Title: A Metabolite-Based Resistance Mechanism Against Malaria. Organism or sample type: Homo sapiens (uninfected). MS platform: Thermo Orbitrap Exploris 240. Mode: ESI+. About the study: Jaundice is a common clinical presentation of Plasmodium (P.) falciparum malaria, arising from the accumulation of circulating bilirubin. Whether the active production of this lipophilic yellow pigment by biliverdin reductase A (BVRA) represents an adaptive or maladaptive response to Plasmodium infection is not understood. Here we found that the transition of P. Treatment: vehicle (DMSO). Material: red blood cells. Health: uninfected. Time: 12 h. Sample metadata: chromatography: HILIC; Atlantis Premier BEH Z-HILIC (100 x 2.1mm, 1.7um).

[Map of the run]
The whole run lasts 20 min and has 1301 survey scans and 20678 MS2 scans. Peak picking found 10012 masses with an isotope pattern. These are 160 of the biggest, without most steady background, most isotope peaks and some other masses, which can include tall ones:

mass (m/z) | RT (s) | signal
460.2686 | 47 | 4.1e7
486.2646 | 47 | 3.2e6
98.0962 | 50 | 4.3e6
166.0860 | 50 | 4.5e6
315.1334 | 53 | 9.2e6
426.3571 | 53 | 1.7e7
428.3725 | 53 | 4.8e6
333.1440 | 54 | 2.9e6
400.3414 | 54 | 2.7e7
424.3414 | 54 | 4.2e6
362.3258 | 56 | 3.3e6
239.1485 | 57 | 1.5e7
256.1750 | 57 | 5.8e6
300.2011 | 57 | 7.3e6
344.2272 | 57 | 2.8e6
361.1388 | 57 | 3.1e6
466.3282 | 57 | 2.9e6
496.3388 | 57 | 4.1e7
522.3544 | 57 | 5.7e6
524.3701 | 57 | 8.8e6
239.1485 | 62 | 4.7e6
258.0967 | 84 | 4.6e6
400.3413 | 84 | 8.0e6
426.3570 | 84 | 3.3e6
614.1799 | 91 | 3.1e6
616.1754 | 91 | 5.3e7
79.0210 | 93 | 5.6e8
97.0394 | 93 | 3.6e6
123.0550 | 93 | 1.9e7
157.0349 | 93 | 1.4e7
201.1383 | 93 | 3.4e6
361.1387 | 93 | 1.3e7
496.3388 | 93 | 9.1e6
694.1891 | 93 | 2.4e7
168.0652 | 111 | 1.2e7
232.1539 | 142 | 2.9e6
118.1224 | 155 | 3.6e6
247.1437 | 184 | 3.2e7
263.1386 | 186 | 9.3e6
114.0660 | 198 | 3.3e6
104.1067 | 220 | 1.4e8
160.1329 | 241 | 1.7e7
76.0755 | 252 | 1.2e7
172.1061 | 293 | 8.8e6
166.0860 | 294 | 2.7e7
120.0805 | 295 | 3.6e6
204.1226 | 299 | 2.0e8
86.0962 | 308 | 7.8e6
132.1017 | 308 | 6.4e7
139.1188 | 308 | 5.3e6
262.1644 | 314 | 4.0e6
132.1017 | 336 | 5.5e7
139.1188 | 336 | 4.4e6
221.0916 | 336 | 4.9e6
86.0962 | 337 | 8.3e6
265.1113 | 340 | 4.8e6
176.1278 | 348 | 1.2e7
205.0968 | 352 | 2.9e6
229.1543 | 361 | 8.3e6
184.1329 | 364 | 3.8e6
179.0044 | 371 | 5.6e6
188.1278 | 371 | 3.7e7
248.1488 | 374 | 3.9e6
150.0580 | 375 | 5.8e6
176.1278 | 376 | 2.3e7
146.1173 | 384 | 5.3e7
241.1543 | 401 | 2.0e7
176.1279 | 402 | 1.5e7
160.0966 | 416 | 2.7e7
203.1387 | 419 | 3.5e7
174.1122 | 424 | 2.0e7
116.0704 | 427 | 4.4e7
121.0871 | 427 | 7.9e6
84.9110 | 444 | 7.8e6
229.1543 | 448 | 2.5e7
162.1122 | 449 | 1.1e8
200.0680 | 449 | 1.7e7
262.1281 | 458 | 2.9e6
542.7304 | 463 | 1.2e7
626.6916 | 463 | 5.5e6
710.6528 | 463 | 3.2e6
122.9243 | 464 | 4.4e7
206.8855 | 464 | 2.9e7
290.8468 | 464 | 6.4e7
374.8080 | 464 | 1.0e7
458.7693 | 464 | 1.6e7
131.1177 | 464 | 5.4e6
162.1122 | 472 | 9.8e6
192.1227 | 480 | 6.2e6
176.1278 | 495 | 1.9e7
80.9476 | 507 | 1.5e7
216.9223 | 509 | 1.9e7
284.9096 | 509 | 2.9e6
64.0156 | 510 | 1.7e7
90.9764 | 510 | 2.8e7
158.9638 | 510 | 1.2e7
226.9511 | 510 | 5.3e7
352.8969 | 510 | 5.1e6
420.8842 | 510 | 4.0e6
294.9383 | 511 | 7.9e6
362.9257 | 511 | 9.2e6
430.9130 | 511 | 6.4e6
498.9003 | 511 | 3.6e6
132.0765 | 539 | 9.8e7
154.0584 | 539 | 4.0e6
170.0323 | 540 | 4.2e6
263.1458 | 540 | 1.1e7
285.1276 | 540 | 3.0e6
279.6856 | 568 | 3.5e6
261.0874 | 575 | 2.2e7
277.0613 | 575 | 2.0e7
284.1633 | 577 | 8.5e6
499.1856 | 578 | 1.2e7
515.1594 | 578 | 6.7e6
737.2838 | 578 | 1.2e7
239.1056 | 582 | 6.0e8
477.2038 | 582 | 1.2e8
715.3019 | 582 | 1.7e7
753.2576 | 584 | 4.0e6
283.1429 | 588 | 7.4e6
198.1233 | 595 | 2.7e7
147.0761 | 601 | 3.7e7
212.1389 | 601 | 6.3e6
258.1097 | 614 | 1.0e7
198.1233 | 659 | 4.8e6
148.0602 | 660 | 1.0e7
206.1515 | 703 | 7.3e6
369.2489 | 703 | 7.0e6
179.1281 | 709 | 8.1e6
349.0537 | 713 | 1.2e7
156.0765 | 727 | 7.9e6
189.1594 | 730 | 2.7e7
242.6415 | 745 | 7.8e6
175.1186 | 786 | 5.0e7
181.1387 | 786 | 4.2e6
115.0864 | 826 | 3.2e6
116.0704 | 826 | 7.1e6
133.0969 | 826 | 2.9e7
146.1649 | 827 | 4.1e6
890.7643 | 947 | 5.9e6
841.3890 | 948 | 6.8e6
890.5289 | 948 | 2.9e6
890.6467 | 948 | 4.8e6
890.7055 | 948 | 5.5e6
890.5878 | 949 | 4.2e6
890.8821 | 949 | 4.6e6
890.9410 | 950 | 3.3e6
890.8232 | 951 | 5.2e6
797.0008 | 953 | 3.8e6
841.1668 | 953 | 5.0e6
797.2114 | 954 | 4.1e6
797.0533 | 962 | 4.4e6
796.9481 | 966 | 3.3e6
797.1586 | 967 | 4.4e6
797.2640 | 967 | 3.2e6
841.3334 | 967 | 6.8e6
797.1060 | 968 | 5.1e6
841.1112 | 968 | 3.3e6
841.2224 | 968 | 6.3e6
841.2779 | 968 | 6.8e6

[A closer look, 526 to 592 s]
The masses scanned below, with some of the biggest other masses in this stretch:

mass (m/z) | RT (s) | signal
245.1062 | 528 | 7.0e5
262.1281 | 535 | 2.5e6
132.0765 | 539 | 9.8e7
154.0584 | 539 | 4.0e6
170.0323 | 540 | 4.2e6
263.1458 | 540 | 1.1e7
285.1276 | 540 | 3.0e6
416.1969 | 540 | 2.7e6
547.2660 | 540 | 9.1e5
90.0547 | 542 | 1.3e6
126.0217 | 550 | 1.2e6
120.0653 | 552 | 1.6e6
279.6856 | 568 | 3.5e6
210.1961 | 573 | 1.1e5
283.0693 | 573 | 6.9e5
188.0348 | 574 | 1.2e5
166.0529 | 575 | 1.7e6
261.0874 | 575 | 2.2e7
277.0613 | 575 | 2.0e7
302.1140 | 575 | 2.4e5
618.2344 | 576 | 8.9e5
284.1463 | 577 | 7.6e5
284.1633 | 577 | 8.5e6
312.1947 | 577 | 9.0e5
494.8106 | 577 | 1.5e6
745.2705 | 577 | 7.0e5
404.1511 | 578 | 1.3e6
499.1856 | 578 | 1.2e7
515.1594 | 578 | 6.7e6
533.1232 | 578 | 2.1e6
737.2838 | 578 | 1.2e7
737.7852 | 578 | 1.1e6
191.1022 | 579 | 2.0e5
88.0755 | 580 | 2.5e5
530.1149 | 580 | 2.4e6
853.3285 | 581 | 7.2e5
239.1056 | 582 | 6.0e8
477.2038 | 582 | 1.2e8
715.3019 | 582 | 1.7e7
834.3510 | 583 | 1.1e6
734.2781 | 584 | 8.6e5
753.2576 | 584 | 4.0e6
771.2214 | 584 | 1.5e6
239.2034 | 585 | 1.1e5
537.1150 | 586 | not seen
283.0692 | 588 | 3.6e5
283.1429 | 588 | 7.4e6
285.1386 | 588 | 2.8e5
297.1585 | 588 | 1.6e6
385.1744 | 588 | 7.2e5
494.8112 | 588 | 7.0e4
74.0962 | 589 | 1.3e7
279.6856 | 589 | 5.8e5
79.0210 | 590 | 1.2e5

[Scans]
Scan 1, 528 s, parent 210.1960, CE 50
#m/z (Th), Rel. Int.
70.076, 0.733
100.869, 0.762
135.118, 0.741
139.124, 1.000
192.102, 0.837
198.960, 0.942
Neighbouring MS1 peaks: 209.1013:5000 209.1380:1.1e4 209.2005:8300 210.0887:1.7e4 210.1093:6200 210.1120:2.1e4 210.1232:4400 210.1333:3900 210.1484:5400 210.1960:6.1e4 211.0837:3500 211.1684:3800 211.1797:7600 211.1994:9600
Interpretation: Tentative composition C12H24N3+. This scan alone may not settle the call. Much of the strong signal is not assigned to this ion.

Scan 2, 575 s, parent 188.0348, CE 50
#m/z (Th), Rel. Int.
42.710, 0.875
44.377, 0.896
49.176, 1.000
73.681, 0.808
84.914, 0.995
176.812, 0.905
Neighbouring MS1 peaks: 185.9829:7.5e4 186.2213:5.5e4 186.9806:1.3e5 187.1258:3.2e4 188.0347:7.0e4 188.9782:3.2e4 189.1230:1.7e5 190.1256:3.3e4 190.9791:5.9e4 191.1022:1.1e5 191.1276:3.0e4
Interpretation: Composition C5H11NNaO3S+; not identified further. Another ion of the same compound would help confirm this. Much of the strong signal is not assigned to this ion.

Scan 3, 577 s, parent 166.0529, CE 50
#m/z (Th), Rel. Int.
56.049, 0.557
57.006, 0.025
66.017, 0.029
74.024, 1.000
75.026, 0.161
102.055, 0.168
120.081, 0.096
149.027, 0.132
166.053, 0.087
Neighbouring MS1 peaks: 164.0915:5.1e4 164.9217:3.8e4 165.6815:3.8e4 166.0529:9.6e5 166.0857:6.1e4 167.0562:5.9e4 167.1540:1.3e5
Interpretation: [M+H]+ of Methionine sulfoxide (C5H11NO3S); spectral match. CS(=O)CCC(N)C(=O)O.
Annotated peaks: 56.049 C3H6N+ | 74.024 C2H4NO2+ (loss of C3H8OS) | 102.055 C4H8NO2+ (loss of CH4OS) | 149.027 C5H9O3S+ (loss of NH3) | 166.053 precursor

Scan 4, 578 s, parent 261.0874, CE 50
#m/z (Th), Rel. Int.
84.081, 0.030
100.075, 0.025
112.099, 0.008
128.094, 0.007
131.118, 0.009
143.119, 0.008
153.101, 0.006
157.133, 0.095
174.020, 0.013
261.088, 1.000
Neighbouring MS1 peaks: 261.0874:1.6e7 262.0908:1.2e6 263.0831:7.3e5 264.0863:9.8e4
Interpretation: 4-(2-Hydroxyethyl)-1-piperazineethanesulfonic acid, O=S(=O)(O)CCN1CCN(CCO)CC1; C8H18N2O4S, [M+Na]+. No standard was run. Confidence 0.98.
Candidates for C8H18N2O4S [M+Na]+, with the chance of each: 4-(2-Hydroxyethyl)-1-piperazineethanesulfonic acid, O=S(=O)(O)CCN1CCN(CCO)CC1, p=98% | other, p=2%
Annotated peaks: 84.081 C5H10N+ | 100.075 C5H10NO+ | 131.118 C6H15N2O+ | 157.133 C8H17N2O+ | 174.020 C4H9NNaO3S+ (loss of C4H9NO) | 261.088 precursor

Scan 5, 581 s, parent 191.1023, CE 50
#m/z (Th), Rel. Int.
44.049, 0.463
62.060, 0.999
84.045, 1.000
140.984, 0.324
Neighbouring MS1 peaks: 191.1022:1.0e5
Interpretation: Ion C7H15N2O4+, likely [M+H]+ of C7H14N2O4; structure open. Confidence 0.99. Likely class: Carboxylic acids and derivatives.
Candidates for C7H14N2O4 [M+H]+, with the chance of each: 2-amino-5-(2-aminoethoxy)-5-oxopentanoic acid, NCCOC(=O)CCC(N)C(=O)O, p=21% | 4-amino-5-(2-aminoethoxy)-5-oxopentanoic acid, NCCOC(=O)C(N)CCC(=O)O, p=11% | n5-(2-hydroxyethyl)-l-glutamine, NC(CCC(=O)NCCO)C(=O)O, p=11% | other, p=57%
Annotated peaks: 44.049 C2H6N+ | 62.060 C2H8NO+ | 84.045 C4H6NO+

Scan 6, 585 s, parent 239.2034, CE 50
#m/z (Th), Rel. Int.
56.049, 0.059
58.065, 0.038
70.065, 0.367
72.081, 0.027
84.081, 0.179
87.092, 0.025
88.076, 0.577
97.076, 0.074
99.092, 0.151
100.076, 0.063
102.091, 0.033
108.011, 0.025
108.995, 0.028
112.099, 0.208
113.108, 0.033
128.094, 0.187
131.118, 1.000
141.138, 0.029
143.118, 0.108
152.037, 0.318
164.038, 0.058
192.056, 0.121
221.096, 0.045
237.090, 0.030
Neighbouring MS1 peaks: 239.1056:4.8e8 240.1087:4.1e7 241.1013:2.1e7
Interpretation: Formula: undetermined. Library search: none. The spectrum may be mixed.

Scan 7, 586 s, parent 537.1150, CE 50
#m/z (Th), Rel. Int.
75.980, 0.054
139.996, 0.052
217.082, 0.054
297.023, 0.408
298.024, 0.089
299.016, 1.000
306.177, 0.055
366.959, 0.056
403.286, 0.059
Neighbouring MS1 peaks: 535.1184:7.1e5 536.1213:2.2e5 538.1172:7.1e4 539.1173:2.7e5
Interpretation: Formula: undetermined. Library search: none.

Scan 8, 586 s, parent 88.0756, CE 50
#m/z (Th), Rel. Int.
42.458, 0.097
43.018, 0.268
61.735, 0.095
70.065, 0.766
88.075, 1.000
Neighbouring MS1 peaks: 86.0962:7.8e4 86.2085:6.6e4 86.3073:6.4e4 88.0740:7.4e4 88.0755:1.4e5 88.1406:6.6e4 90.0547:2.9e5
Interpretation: Composition C4H10NO+; not identified further. Possibly formed in the source. Confidence 1.00.
Annotated peaks: 43.018 C2H3O+ (loss of C2H7N) | 70.065 C4H8N+ (loss of H2O) | 88.075 precursor

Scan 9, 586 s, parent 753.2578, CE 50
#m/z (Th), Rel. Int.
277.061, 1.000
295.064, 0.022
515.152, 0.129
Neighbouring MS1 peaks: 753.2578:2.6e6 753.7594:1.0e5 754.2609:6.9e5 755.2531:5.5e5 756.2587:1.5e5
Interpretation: Formula candidates: C34H42N4NaO14+ 0.12. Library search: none.

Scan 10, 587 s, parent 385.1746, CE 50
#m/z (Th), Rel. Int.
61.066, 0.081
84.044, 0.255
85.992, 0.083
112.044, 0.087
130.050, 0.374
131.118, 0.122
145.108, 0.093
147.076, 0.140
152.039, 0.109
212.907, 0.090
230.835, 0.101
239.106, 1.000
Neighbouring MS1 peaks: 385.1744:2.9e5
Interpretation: Low-mass fragments fit 145.108 C5H13N4O+, 131.118 C6H15N2O+, 130.050 C5H8NO3+, 84.044 C4H6NO+. Often a marker: 84.044 (glutamate or glutamine fragment); isomers are possible. Formula: undetermined. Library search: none.

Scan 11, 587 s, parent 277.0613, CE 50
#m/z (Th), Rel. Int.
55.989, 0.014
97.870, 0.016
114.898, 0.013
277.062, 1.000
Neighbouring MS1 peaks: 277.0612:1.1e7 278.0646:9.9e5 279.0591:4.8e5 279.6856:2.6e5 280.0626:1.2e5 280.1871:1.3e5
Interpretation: Elutes with scan 4, and the two masses fit one molecule, C8H18N2O4S, as [M+Na]+ there and [M+K]+ here. The ion is then C8H18KN2O4S+.

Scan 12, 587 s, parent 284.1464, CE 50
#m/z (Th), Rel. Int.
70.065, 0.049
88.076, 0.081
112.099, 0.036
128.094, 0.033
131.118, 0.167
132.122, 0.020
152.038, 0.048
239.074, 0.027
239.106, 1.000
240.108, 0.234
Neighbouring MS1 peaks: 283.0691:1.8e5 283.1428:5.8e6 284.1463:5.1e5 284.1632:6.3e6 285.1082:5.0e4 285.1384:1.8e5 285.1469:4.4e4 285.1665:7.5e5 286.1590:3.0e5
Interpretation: Low-mass fragments fit 131.118 C6H15N2O+, 88.076 C4H10NO+. Formula: undetermined. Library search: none. The spectrum may be mixed.

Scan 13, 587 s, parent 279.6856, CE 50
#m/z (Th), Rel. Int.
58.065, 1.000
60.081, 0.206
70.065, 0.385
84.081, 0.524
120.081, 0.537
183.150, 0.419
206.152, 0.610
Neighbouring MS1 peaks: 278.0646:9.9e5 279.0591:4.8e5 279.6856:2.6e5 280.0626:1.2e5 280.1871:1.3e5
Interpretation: Low-mass fragments fit 70.065 C4H8N+, 60.081 C3H10N+, 58.065 C3H8N+. Often a marker: 70.065 (proline immonium); isomers are possible. Formula: undetermined. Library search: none.

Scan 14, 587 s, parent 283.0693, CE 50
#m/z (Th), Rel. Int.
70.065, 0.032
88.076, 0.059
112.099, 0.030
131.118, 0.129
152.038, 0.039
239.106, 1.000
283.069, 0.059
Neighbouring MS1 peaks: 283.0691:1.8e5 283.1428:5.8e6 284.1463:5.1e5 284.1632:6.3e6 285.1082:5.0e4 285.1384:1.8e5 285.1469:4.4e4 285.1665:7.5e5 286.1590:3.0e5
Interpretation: Low-mass fragments fit 131.118 C6H15N2O+, 88.076 C4H10NO+. Formula: undetermined. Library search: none. The spectrum may be mixed.

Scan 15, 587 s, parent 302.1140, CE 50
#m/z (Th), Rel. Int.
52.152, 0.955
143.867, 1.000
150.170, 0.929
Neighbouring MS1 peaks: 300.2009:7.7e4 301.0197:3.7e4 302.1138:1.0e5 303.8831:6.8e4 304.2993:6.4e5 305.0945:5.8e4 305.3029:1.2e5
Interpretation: Composition C10H21N3NaO4S+; not identified further. Another ion of the same compound would help confirm this. Much of the strong signal is not assigned to this ion.

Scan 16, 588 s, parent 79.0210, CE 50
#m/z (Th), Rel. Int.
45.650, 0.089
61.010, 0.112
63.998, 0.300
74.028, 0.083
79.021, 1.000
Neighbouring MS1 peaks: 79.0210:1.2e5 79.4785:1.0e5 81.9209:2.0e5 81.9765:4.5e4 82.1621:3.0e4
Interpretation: Ion C2H7OS+, likely [M+H]+ of C2H6OS; structure open. Confidence 0.83.
Candidates for C2H6OS [M+H]+, with the chance of each: Dimethyl sulfoxide, C[S+](C)[O-], p=43% | 2-Mercaptoethanol, OCCS, p=7% | 1-sulfanylethanol, CC(O)S, p=5% | other, p=45%
Annotated peaks: 61.010 C2H5S+ (loss of H2O) | 79.021 precursor

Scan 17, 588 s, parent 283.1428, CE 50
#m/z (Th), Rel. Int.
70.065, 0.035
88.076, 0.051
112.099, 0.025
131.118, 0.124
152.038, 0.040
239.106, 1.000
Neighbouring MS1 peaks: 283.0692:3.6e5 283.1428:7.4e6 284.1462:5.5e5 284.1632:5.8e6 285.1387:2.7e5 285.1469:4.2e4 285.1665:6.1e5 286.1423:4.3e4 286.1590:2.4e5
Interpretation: Low-mass fragments fit 131.118 C6H15N2O+, 88.076 C4H10NO+. Formula candidates: C17H19N2O2+ 0.22; C9H23N4O4S+ 0.10. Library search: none.

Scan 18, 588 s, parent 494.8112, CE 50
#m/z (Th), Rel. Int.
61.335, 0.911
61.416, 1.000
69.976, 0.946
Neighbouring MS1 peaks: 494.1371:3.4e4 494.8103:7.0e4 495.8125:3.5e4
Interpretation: Likely inorganic or metal-containing ion. This scan alone may not settle the call. Confidence 0.78.

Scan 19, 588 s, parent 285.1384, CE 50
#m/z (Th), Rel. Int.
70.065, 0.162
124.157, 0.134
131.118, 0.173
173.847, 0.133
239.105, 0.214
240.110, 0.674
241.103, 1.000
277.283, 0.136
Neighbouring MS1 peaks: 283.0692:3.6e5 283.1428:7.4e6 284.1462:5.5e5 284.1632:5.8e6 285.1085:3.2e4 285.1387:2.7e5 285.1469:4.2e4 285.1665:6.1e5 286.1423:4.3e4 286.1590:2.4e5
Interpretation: Low-mass fragments fit 131.118 C6H15N2O+, 70.065 C4H8N+. Often a marker: 70.065 (proline immonium); isomers are possible. Formula: undetermined. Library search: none. The spectrum may be mixed.

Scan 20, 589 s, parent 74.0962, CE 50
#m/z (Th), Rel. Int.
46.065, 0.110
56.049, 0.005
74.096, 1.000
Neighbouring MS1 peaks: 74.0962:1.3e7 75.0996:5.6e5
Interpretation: Composition C4H12N+; not identified further. Possibly formed in the source. Confidence 1.00.
Annotated peaks: 46.065 C2H8N+ (loss of C2H4) | 74.096 precursor

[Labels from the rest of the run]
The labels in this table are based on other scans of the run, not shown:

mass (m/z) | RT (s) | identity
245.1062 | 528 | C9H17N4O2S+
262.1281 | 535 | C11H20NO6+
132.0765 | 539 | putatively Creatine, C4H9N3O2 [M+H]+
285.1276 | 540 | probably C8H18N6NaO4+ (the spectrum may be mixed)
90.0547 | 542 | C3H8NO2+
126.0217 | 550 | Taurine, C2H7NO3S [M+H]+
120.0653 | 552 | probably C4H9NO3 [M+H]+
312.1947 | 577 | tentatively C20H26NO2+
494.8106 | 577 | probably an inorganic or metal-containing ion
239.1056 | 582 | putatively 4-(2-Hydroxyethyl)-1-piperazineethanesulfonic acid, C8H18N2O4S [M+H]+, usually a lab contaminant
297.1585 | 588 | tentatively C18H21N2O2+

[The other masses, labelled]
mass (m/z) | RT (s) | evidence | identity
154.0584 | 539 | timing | probably [M+Na]+ of the molecule that gives 132.0765 (putatively Creatine)
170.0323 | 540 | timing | probably [M+K]+ of the molecule that gives 132.0765 (putatively Creatine)
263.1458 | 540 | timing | probably [2M+H]+ of the molecule that gives 132.0765 (putatively Creatine)
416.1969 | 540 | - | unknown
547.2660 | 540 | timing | probably [2M+Na]+ of the molecule that gives 285.1276 (C8H18N6O4)
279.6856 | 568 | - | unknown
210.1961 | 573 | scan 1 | tentatively C12H24N3+ (the spectrum may be mixed)
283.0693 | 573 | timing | probably [M+2Na-H]+ of the molecule that gives 261.0874 (C8H18N2O4S), usually a lab contaminant
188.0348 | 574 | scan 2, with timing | probably [M+Na]+ of the molecule that gives 166.0529 (putatively Methionine sulfoxide)
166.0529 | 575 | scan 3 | putatively Methionine sulfoxide, C5H11NO3S [M+H]+
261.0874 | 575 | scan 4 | 4-(2-Hydroxyethyl)-1-piperazineethanesulfonic acid, C8H18N2O4S [M+Na]+, usually a lab contaminant
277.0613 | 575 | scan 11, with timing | probably [M+K]+ of the molecule that gives 261.0874 (C8H18N2O4S), usually a lab contaminant
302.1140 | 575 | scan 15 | probably C10H21N3NaO4S+ (the spectrum may be mixed)
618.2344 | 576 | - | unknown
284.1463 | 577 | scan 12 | unknown
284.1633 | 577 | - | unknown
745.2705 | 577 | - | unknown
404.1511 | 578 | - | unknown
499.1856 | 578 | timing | probably [2M+Na]+ of the molecule that gives 261.0874 (C8H18N2O4S), usually a lab contaminant
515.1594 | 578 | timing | probably [2M+K]+ of the molecule that gives 261.0874 (C8H18N2O4S), usually a lab contaminant
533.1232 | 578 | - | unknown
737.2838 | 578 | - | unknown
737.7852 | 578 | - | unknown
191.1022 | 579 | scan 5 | probably C7H14N2O4 [M+H]+
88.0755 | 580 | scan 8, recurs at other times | C4H10NO+ (perhaps background, or a peak's tail)
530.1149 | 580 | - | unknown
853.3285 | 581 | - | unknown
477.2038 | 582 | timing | probably [2M+H]+ of the molecule that gives 239.1056 (C8H18N2O4S), usually a lab contaminant
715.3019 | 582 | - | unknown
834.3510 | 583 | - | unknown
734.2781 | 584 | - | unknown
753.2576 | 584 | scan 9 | unknown
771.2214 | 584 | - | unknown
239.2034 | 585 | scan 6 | unknown
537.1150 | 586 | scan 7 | unknown
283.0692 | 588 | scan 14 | unknown
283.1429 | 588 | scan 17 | unknown
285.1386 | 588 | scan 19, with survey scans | probably an isotope peak of 283.1429
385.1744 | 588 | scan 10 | unknown
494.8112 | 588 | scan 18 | probably an inorganic or metal-containing ion
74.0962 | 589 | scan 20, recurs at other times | C4H12N+ (perhaps background, or a peak's tail)
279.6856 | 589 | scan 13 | unknown
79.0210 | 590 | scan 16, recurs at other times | probably C2H6OS [M+H]+ (perhaps background, or a peak's tail)

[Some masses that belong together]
- At 539 s, 4 masses probably come from one molecule, putatively Creatine (C4H9N3O2): 132.0765 [M+H]+, 154.0584 [M+Na]+, 170.0323 [M+K]+ and 263.1458 [2M+H]+.
- At 540 s, 2 masses probably come from one molecule, C8H18N6O4: 285.1276 [M+Na]+ and 547.2660 [2M+Na]+.
- At 575 s, 5 masses probably come from one molecule, 4-(2-Hydroxyethyl)-1-piperazineethanesulfonic acid (C8H18N2O4S), usually a lab contaminant: 261.0874 [M+Na]+, 277.0613 [M+K]+, 283.0693 [M+2Na-H]+, 499.1856 [2M+Na]+ and 515.1594 [2M+K]+.
- At 575 s, 2 masses probably come from one molecule, putatively Methionine sulfoxide (C5H11NO3S): 166.0529 [M+H]+ and 188.0348 [M+Na]+.
- At 582 s, 2 masses probably come from one molecule, putatively 4-(2-Hydroxyethyl)-1-piperazineethanesulfonic acid (C8H18N2O4S), usually a lab contaminant: 239.1056 [M+H]+ and 477.2038 [2M+H]+.